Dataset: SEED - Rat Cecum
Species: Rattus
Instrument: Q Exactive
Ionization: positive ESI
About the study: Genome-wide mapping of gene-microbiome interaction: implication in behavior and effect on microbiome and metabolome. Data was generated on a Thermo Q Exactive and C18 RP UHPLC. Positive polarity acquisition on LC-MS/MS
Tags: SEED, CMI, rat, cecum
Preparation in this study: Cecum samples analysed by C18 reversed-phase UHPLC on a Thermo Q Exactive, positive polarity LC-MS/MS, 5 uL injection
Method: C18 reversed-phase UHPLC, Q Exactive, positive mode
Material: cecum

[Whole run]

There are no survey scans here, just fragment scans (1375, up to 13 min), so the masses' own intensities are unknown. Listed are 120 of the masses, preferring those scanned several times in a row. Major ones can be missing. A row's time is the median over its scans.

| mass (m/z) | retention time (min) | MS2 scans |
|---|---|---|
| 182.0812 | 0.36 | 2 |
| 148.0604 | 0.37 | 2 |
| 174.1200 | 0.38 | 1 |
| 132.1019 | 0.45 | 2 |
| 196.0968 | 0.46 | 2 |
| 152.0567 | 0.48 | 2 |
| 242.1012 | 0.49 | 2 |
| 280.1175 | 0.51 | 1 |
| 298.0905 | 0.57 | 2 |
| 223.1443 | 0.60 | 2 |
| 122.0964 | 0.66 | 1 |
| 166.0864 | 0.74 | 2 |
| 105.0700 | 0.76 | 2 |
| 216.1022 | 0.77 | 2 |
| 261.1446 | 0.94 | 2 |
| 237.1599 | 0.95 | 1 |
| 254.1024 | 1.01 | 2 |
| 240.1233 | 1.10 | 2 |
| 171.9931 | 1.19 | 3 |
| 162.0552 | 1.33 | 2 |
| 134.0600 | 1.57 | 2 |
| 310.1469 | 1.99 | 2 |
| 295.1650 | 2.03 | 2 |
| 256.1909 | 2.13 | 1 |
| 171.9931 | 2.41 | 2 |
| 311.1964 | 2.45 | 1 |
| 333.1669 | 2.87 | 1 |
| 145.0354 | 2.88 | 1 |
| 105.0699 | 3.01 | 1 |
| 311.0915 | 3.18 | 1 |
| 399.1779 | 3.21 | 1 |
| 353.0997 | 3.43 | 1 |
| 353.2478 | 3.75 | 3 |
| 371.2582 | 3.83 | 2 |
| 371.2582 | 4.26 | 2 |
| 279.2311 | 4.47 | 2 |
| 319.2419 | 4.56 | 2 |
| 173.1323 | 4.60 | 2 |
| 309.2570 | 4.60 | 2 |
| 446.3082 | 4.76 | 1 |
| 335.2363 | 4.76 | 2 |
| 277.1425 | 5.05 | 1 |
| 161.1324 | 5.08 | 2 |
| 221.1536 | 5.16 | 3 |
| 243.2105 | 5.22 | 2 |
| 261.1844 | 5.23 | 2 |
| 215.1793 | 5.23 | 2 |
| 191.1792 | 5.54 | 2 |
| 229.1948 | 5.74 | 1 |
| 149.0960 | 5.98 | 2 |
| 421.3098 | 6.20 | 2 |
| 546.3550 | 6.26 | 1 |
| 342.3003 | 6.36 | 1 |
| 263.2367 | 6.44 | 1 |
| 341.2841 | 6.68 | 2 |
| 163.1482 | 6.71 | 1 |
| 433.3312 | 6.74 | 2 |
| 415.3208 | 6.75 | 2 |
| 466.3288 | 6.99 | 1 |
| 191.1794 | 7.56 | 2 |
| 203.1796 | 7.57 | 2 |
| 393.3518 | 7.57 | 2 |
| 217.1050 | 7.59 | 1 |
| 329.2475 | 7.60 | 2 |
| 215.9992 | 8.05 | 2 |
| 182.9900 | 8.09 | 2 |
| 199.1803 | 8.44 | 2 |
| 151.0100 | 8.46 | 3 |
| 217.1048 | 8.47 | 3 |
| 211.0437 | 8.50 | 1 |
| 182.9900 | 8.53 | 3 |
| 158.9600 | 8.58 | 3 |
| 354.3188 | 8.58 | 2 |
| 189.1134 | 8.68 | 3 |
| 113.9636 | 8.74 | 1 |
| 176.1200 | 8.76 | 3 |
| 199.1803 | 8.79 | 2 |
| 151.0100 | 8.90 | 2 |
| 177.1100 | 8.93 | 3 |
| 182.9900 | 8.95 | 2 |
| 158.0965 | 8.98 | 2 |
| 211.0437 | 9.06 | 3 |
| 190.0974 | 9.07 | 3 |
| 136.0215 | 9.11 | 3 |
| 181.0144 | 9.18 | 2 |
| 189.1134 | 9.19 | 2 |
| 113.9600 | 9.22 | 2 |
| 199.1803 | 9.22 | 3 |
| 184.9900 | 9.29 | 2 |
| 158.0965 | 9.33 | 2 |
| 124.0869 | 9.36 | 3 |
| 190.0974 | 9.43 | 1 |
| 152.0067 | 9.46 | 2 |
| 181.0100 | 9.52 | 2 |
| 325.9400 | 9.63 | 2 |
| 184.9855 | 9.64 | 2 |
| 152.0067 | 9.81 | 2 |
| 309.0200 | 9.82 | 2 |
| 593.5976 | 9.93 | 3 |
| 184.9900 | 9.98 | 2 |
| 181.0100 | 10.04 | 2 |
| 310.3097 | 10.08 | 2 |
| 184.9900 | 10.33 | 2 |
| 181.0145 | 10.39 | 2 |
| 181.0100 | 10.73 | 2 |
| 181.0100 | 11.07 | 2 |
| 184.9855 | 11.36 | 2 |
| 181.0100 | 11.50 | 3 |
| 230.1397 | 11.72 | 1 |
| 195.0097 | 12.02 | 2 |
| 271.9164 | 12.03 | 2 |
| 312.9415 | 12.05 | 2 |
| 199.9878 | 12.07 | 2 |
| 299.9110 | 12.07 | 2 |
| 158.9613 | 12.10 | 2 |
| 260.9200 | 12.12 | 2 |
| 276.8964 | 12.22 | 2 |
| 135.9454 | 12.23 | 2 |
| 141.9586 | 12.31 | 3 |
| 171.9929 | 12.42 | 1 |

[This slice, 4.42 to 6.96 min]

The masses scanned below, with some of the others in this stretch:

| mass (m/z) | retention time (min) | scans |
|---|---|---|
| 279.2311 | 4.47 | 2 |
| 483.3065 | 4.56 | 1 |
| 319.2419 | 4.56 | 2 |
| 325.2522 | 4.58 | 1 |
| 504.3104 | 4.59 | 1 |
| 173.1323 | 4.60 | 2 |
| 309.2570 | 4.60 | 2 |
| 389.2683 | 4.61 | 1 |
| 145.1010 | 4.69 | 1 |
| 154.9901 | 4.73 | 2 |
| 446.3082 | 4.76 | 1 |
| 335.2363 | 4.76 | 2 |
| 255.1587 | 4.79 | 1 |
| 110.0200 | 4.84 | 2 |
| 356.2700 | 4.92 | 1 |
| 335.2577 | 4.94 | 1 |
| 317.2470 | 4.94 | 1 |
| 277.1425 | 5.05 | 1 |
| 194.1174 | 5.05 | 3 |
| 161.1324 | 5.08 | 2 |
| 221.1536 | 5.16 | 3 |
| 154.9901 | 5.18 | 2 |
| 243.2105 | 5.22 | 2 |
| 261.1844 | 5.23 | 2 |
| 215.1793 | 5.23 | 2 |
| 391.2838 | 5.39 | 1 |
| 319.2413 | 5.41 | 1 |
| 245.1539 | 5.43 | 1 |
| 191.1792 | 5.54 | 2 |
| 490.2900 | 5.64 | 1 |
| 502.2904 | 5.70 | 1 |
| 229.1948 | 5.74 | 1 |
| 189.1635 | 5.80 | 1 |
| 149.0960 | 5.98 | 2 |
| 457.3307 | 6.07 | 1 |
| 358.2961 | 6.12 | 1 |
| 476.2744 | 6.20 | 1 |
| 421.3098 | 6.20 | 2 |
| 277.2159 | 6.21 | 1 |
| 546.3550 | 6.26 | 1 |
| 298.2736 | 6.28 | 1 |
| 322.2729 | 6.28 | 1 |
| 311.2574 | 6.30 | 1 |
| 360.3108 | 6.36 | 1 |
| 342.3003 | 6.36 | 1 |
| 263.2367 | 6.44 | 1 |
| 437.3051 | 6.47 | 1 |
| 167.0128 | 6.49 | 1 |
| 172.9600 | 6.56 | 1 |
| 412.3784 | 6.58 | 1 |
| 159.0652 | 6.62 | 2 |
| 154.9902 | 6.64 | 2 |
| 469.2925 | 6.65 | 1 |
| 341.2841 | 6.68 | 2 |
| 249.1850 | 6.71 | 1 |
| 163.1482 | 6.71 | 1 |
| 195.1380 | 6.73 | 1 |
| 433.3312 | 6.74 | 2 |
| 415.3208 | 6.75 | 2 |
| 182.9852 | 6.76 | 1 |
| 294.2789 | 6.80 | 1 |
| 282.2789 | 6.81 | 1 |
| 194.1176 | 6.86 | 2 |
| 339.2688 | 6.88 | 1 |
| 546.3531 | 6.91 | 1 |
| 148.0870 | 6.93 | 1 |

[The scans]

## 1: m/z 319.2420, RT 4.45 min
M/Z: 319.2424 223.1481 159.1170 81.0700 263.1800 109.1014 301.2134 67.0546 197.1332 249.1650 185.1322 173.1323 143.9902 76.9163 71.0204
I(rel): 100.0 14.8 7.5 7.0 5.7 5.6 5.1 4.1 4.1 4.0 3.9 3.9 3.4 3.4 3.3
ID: Tentative composition C24H31+. A better scan would help confirm this.
Annotated peaks: 67.0546 = C5H7+ | 81.0700 = C6H9+ | 109.1014 = C8H13+ | 159.1170 = C12H15+ | 173.1323 = C13H17+ | 185.1322 = C14H17+ | 197.1332 = C15H17+ | 223.1481 = C17H19+ | 263.1800 = C20H23+ | 319.2424 = C24H31+ (precursor)

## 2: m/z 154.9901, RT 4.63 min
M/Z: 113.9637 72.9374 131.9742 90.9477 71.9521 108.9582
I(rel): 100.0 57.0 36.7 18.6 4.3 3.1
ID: Likely inorganic or metal-containing ion.

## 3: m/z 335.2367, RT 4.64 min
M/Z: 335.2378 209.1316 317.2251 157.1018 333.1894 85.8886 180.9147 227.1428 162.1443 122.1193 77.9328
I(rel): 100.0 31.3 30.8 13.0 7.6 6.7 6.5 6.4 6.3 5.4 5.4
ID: Tentative composition C24H31O+.
Annotated peaks: 157.1018 = C12H13+ | 209.1316 = C16H17+ | 227.1428 = C16H19O+ | 317.2251 = C24H29+ | 335.2378 = C24H31O+ (precursor)
Structure candidates for C24H30O [M+H]+, most likely first: C=C1CCC2(C)CC=C3C4C5CC5C5=CC(=O)CCC5(C)C4CCC132 11% | CC1=CC2=CC(C)C3=C(CCC45C(=O)CCC4(C)CC=C35)C2(C)CC1 6% | something else 83%

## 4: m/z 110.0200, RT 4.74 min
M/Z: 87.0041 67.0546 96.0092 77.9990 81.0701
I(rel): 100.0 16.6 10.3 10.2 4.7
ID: Likely inorganic or metal-containing ion. A better scan would help confirm this.

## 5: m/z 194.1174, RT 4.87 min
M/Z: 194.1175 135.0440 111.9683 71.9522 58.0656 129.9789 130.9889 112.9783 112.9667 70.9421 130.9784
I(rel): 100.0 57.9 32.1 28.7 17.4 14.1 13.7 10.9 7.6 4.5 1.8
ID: C11H16NO2+; most likely C11H16NO2 as [M]+. No structure assigned.

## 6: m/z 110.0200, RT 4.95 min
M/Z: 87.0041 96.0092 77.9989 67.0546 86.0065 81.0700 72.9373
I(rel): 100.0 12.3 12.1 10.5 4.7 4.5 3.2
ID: Likely inorganic or metal-containing ion. A better scan would help confirm this.

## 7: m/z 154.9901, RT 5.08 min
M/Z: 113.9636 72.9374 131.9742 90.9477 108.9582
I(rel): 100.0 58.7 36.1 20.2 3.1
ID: Likely inorganic or metal-containing ion.

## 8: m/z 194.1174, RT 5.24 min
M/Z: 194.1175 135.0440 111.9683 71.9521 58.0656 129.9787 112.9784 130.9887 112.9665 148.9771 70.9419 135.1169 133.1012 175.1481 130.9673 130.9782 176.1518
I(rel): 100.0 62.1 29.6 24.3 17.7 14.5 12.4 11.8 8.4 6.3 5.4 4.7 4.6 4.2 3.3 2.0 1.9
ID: C11H16NO2+; most likely C11H16NO2 as [M]+. No structure assigned.

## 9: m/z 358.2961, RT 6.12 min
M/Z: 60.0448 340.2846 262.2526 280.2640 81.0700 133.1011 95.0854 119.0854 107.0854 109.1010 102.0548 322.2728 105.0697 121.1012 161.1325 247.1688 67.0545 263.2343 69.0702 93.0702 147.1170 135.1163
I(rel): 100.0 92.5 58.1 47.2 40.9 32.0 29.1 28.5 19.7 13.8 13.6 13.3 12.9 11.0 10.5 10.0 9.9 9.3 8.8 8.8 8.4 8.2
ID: The ion is C20H40NO4+.
Annotated peaks: 60.0448 = C2H6NO+ | 67.0545 = C5H7+ | 69.0702 = C5H9+ | 81.0700 = C6H9+ | 93.0702 = C7H9+ | 95.0854 = C7H11+ | 102.0548 = C4H8NO2+ | 105.0697 = C8H9+ | 107.0854 = C8H11+ | 109.1010 = C8H13+ | 119.0854 = C9H11+ | 121.1012 = C9H13+ | 133.1011 = C10H13+ | 135.1163 = C10H15+ | 147.1170 = C11H15+ | 161.1325 = C12H17+ | 262.2526 = C18H32N+ | 280.2640 = C18H34NO+ | 322.2728 = C20H36NO2+ | 340.2846 = C20H38NO3+

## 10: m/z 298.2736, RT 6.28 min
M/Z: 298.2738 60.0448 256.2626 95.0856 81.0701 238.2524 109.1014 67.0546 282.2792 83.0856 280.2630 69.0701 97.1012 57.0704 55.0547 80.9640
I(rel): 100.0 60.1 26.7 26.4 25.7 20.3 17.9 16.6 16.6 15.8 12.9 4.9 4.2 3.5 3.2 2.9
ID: The ion is C18H36NO2+.
Annotated peaks: 55.0547 = C4H7+ | 57.0704 = C4H9+ | 60.0448 = C2H6NO+ | 67.0546 = C5H7+ | 69.0701 = C5H9+ | 81.0701 = C6H9+ | 83.0856 = C6H11+ | 95.0856 = C7H11+ | 97.1012 = C7H13+ | 109.1014 = C8H13+ | 238.2524 = C16H32N+ | 256.2626 = C16H34NO+ | 280.2630 = C18H34NO+ | 298.2738 = C18H36NO2+ (precursor)

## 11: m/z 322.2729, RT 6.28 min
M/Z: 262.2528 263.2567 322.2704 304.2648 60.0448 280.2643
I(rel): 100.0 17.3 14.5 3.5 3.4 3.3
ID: The ion is C20H36NO2+.
Annotated peaks: 262.2528 = C18H32N+ | 322.2704 = C20H36NO2+ (precursor)

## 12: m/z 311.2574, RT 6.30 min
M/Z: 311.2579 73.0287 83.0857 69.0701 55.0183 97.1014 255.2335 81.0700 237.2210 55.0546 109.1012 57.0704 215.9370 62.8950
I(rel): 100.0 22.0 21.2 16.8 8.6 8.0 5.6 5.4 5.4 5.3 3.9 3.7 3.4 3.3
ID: The ion is C19H35O3+.
Annotated peaks: 55.0183 = C3H3O+ | 55.0546 = C4H7+ | 57.0704 = C4H9+ | 69.0701 = C5H9+ | 73.0287 = C3H5O2+ | 81.0700 = C6H9+ | 83.0857 = C6H11+ | 97.1014 = C7H13+ | 109.1012 = C8H13+ | 237.2210 = C16H29O+ | 311.2579 = C19H35O3+ (precursor)

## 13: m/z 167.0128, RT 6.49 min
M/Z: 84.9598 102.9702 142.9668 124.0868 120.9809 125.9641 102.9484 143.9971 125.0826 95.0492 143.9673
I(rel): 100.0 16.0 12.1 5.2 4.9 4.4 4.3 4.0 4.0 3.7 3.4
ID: Likely inorganic or metal-containing ion.

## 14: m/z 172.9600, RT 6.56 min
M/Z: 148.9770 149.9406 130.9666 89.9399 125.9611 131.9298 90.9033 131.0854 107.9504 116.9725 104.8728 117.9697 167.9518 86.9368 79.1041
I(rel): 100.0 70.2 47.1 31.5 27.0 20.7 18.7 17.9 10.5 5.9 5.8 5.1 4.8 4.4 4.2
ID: Likely inorganic or metal-containing ion.

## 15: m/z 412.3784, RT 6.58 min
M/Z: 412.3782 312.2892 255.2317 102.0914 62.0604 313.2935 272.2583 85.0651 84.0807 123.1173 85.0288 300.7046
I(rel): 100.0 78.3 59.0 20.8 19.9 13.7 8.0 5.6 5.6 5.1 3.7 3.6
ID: C25H50NO3+; most likely C25H49NO3 as [M+H]+. No structure assigned.
Annotated peaks: 62.0604 = C2H8NO+ | 84.0807 = C5H10N+ | 85.0288 = C4H5O2+ | 85.0651 = C5H9O+ | 102.0914 = C5H12NO+ | 123.1173 = C9H15+ | 255.2317 = C16H31O2+ | 272.2583 = C16H34NO2+ | 312.2892 = C19H38NO2+ | 412.3782 = C25H50NO3+ (precursor)
Structure candidates for C25H49NO3 [M+H]+, most likely first: CCCCCCCCCCCCCC(=O)OCCN1C(C)(C)CC(O)CC1(C)C (in silico) 18% | something else 82%

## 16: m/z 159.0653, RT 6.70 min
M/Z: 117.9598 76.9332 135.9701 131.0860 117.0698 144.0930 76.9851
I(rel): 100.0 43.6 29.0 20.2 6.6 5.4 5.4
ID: Likely inorganic or metal-containing ion.

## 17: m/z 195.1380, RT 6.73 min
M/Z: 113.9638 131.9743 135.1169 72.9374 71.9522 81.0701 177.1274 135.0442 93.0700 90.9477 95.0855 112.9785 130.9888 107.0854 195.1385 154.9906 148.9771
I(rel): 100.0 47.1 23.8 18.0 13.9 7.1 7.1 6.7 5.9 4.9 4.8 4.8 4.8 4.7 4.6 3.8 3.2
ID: C12H19O2+; most likely C12H18O2 as [M+H]+. No structure assigned. Much of the strong signal is not assigned to this ion.

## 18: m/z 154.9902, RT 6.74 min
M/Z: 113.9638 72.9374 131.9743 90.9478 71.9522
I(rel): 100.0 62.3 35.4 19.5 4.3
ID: Likely inorganic or metal-containing ion.

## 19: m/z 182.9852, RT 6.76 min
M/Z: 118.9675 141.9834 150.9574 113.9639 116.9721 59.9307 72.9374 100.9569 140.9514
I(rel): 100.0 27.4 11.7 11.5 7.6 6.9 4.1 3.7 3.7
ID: Likely inorganic or metal-containing ion.

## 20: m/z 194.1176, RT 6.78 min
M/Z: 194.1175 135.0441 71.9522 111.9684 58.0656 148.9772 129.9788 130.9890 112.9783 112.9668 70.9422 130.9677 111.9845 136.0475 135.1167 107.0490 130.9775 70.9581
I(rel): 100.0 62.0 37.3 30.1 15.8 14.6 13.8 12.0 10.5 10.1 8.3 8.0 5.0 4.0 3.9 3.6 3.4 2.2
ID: C11H16NO2+; most likely C11H16NO2 as [M]+. No structure assigned.

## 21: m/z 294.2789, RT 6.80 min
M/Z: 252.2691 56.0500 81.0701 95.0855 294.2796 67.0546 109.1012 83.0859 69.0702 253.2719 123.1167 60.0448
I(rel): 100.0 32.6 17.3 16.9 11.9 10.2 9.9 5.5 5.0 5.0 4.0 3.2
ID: Tentative composition C19H36NO+.
Annotated peaks: 56.0500 = C3H6N+ | 67.0546 = C5H7+ | 69.0702 = C5H9+ | 81.0701 = C6H9+ | 83.0859 = C6H11+ | 95.0855 = C7H11+ | 109.1012 = C8H13+ | 252.2691 = C17H34N+ | 294.2796 = C19H36NO+ (precursor)
Structure candidates for C19H37NO2 [M+H-H2O]+, most likely first: CCCCCCCCCCCCC=CC(O)C(C)NC(C)=O (in silico) 10% | CCCCCCCCCCCCCC=CC(O)CNC(C)=O (in silico) 4% | something else 86%

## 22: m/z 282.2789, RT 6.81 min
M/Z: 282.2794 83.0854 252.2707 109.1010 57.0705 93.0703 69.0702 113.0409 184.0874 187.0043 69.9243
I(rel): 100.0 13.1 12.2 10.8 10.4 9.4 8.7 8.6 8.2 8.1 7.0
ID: The ion is C18H36NO+.
Annotated peaks: 57.0705 = C4H9+ | 69.0702 = C5H9+ | 83.0854 = C6H11+ | 93.0703 = C7H9+ | 109.1010 = C8H13+ | 282.2794 = C18H36NO+ (precursor)

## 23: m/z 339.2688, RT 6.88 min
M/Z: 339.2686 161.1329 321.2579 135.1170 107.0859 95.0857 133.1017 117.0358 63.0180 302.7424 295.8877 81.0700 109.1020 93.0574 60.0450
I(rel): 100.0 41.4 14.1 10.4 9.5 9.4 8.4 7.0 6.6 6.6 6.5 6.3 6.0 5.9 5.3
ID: Tentative composition C24H35O+. A better scan would help confirm this.
Annotated peaks: 81.0700 = C6H9+ | 95.0857 = C7H11+ | 107.0859 = C8H11+ | 109.1020 = C8H13+ | 133.1017 = C10H13+ | 135.1170 = C10H15+ | 161.1329 = C12H17+ | 321.2579 = C24H33+ | 339.2686 = C24H35O+ (precursor)
Structure candidates for C24H34O [M+H]+, most likely first: CC12CCC3C(CCC4CC(=C5C=CC=C5)CCC43C)C1CCC2O 11% | something else 89%

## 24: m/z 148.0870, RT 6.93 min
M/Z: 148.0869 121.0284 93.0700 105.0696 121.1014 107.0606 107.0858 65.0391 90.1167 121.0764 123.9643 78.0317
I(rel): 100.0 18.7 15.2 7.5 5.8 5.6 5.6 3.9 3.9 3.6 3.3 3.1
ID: The ion is C8H10N3+.

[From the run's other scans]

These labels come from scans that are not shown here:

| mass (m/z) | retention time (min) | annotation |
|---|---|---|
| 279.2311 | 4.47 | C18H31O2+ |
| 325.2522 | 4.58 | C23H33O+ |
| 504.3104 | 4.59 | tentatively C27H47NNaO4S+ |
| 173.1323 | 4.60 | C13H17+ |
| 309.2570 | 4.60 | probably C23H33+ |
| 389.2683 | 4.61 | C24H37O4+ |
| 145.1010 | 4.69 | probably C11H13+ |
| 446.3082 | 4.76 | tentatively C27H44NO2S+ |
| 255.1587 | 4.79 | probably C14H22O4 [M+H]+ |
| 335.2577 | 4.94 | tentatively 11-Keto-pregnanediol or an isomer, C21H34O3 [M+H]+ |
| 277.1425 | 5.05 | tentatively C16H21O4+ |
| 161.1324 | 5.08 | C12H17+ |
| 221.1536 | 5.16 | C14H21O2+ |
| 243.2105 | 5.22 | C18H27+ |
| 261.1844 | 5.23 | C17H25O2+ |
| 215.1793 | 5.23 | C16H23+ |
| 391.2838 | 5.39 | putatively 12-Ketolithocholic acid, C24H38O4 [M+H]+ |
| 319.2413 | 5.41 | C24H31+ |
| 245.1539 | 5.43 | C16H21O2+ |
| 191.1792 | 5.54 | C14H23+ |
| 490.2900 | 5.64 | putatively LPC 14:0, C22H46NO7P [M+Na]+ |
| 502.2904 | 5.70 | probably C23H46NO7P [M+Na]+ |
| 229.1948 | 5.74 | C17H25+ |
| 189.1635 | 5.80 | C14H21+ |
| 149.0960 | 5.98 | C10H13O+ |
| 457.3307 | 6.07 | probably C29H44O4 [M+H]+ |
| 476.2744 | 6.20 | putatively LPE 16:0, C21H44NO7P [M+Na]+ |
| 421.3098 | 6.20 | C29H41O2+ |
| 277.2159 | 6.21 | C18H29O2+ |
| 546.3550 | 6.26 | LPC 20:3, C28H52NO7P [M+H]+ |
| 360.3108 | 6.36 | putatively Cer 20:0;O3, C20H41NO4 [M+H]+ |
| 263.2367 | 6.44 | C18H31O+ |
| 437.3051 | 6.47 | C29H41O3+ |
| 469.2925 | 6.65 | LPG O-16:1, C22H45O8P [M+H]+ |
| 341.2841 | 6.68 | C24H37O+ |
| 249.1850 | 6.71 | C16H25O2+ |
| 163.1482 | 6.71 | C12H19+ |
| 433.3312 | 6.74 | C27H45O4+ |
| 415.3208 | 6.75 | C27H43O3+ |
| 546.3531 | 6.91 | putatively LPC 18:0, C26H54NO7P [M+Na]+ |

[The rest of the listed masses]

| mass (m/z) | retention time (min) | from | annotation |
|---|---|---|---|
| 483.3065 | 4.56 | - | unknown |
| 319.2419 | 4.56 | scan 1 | tentatively C24H31+ |
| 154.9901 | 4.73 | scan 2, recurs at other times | probably an inorganic or metal-containing ion (perhaps background, or a peak's tail) |
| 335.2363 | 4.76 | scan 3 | tentatively C24H31O+ |
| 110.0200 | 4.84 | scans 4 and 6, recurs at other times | probably an inorganic or metal-containing ion (perhaps background, or a peak's tail) |
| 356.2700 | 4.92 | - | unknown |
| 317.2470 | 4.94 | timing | probably [M+H-H2O]+ of the molecule that gives 335.2577 (tentatively 11-Keto-pregnanediol or an isomer) |
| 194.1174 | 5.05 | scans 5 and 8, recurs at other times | probably C11H16NO2 [M]+ (perhaps background, or a peak's tail) |
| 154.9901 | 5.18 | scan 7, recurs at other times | probably an inorganic or metal-containing ion (perhaps background, or a peak's tail) |
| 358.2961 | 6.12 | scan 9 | C20H40NO4+ |
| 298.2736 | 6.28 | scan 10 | C18H36NO2+ |
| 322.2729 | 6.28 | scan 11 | C20H36NO2+ |
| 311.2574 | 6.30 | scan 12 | C19H35O3+ |
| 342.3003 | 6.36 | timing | probably [M+H-H2O]+ of the molecule that gives 360.3108 (putatively Cer 20:0;O3) |
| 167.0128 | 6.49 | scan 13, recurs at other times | probably an inorganic or metal-containing ion (perhaps background, or a peak's tail) |
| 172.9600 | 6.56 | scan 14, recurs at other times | probably an inorganic or metal-containing ion (perhaps background, or a peak's tail) |
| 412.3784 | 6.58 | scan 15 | probably C25H49NO3 [M+H]+ |
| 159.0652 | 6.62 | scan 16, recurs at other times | probably an inorganic or metal-containing ion (perhaps background, or a peak's tail) |
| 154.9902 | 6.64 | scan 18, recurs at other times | probably an inorganic or metal-containing ion (perhaps background, or a peak's tail) |
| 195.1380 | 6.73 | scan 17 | probably C12H18O2 [M+H]+ (the spectrum may be mixed) |
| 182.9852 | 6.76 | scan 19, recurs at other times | probably an inorganic or metal-containing ion (perhaps background, or a peak's tail) |
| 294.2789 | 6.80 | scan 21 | tentatively C19H36NO+ |
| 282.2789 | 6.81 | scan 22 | C18H36NO+ |
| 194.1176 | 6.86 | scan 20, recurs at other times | probably C11H16NO2 [M]+ (perhaps background, or a peak's tail) |
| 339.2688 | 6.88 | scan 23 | tentatively C24H35O+ |
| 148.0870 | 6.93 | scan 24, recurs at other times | probably C8H10N3+ (perhaps background, or a peak's tail) |

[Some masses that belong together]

- At 4.94 min, 2 masses probably come from one molecule, tentatively 11-Keto-pregnanediol or an isomer (C21H34O3): 335.2577 [M+H]+ and 317.2470 [M+H-H2O]+.
- At 6.36 min, 2 masses probably come from one molecule, putatively Cer 20:0;O3 (C20H41NO4): 360.3108 [M+H]+ and 342.3003 [M+H-H2O]+.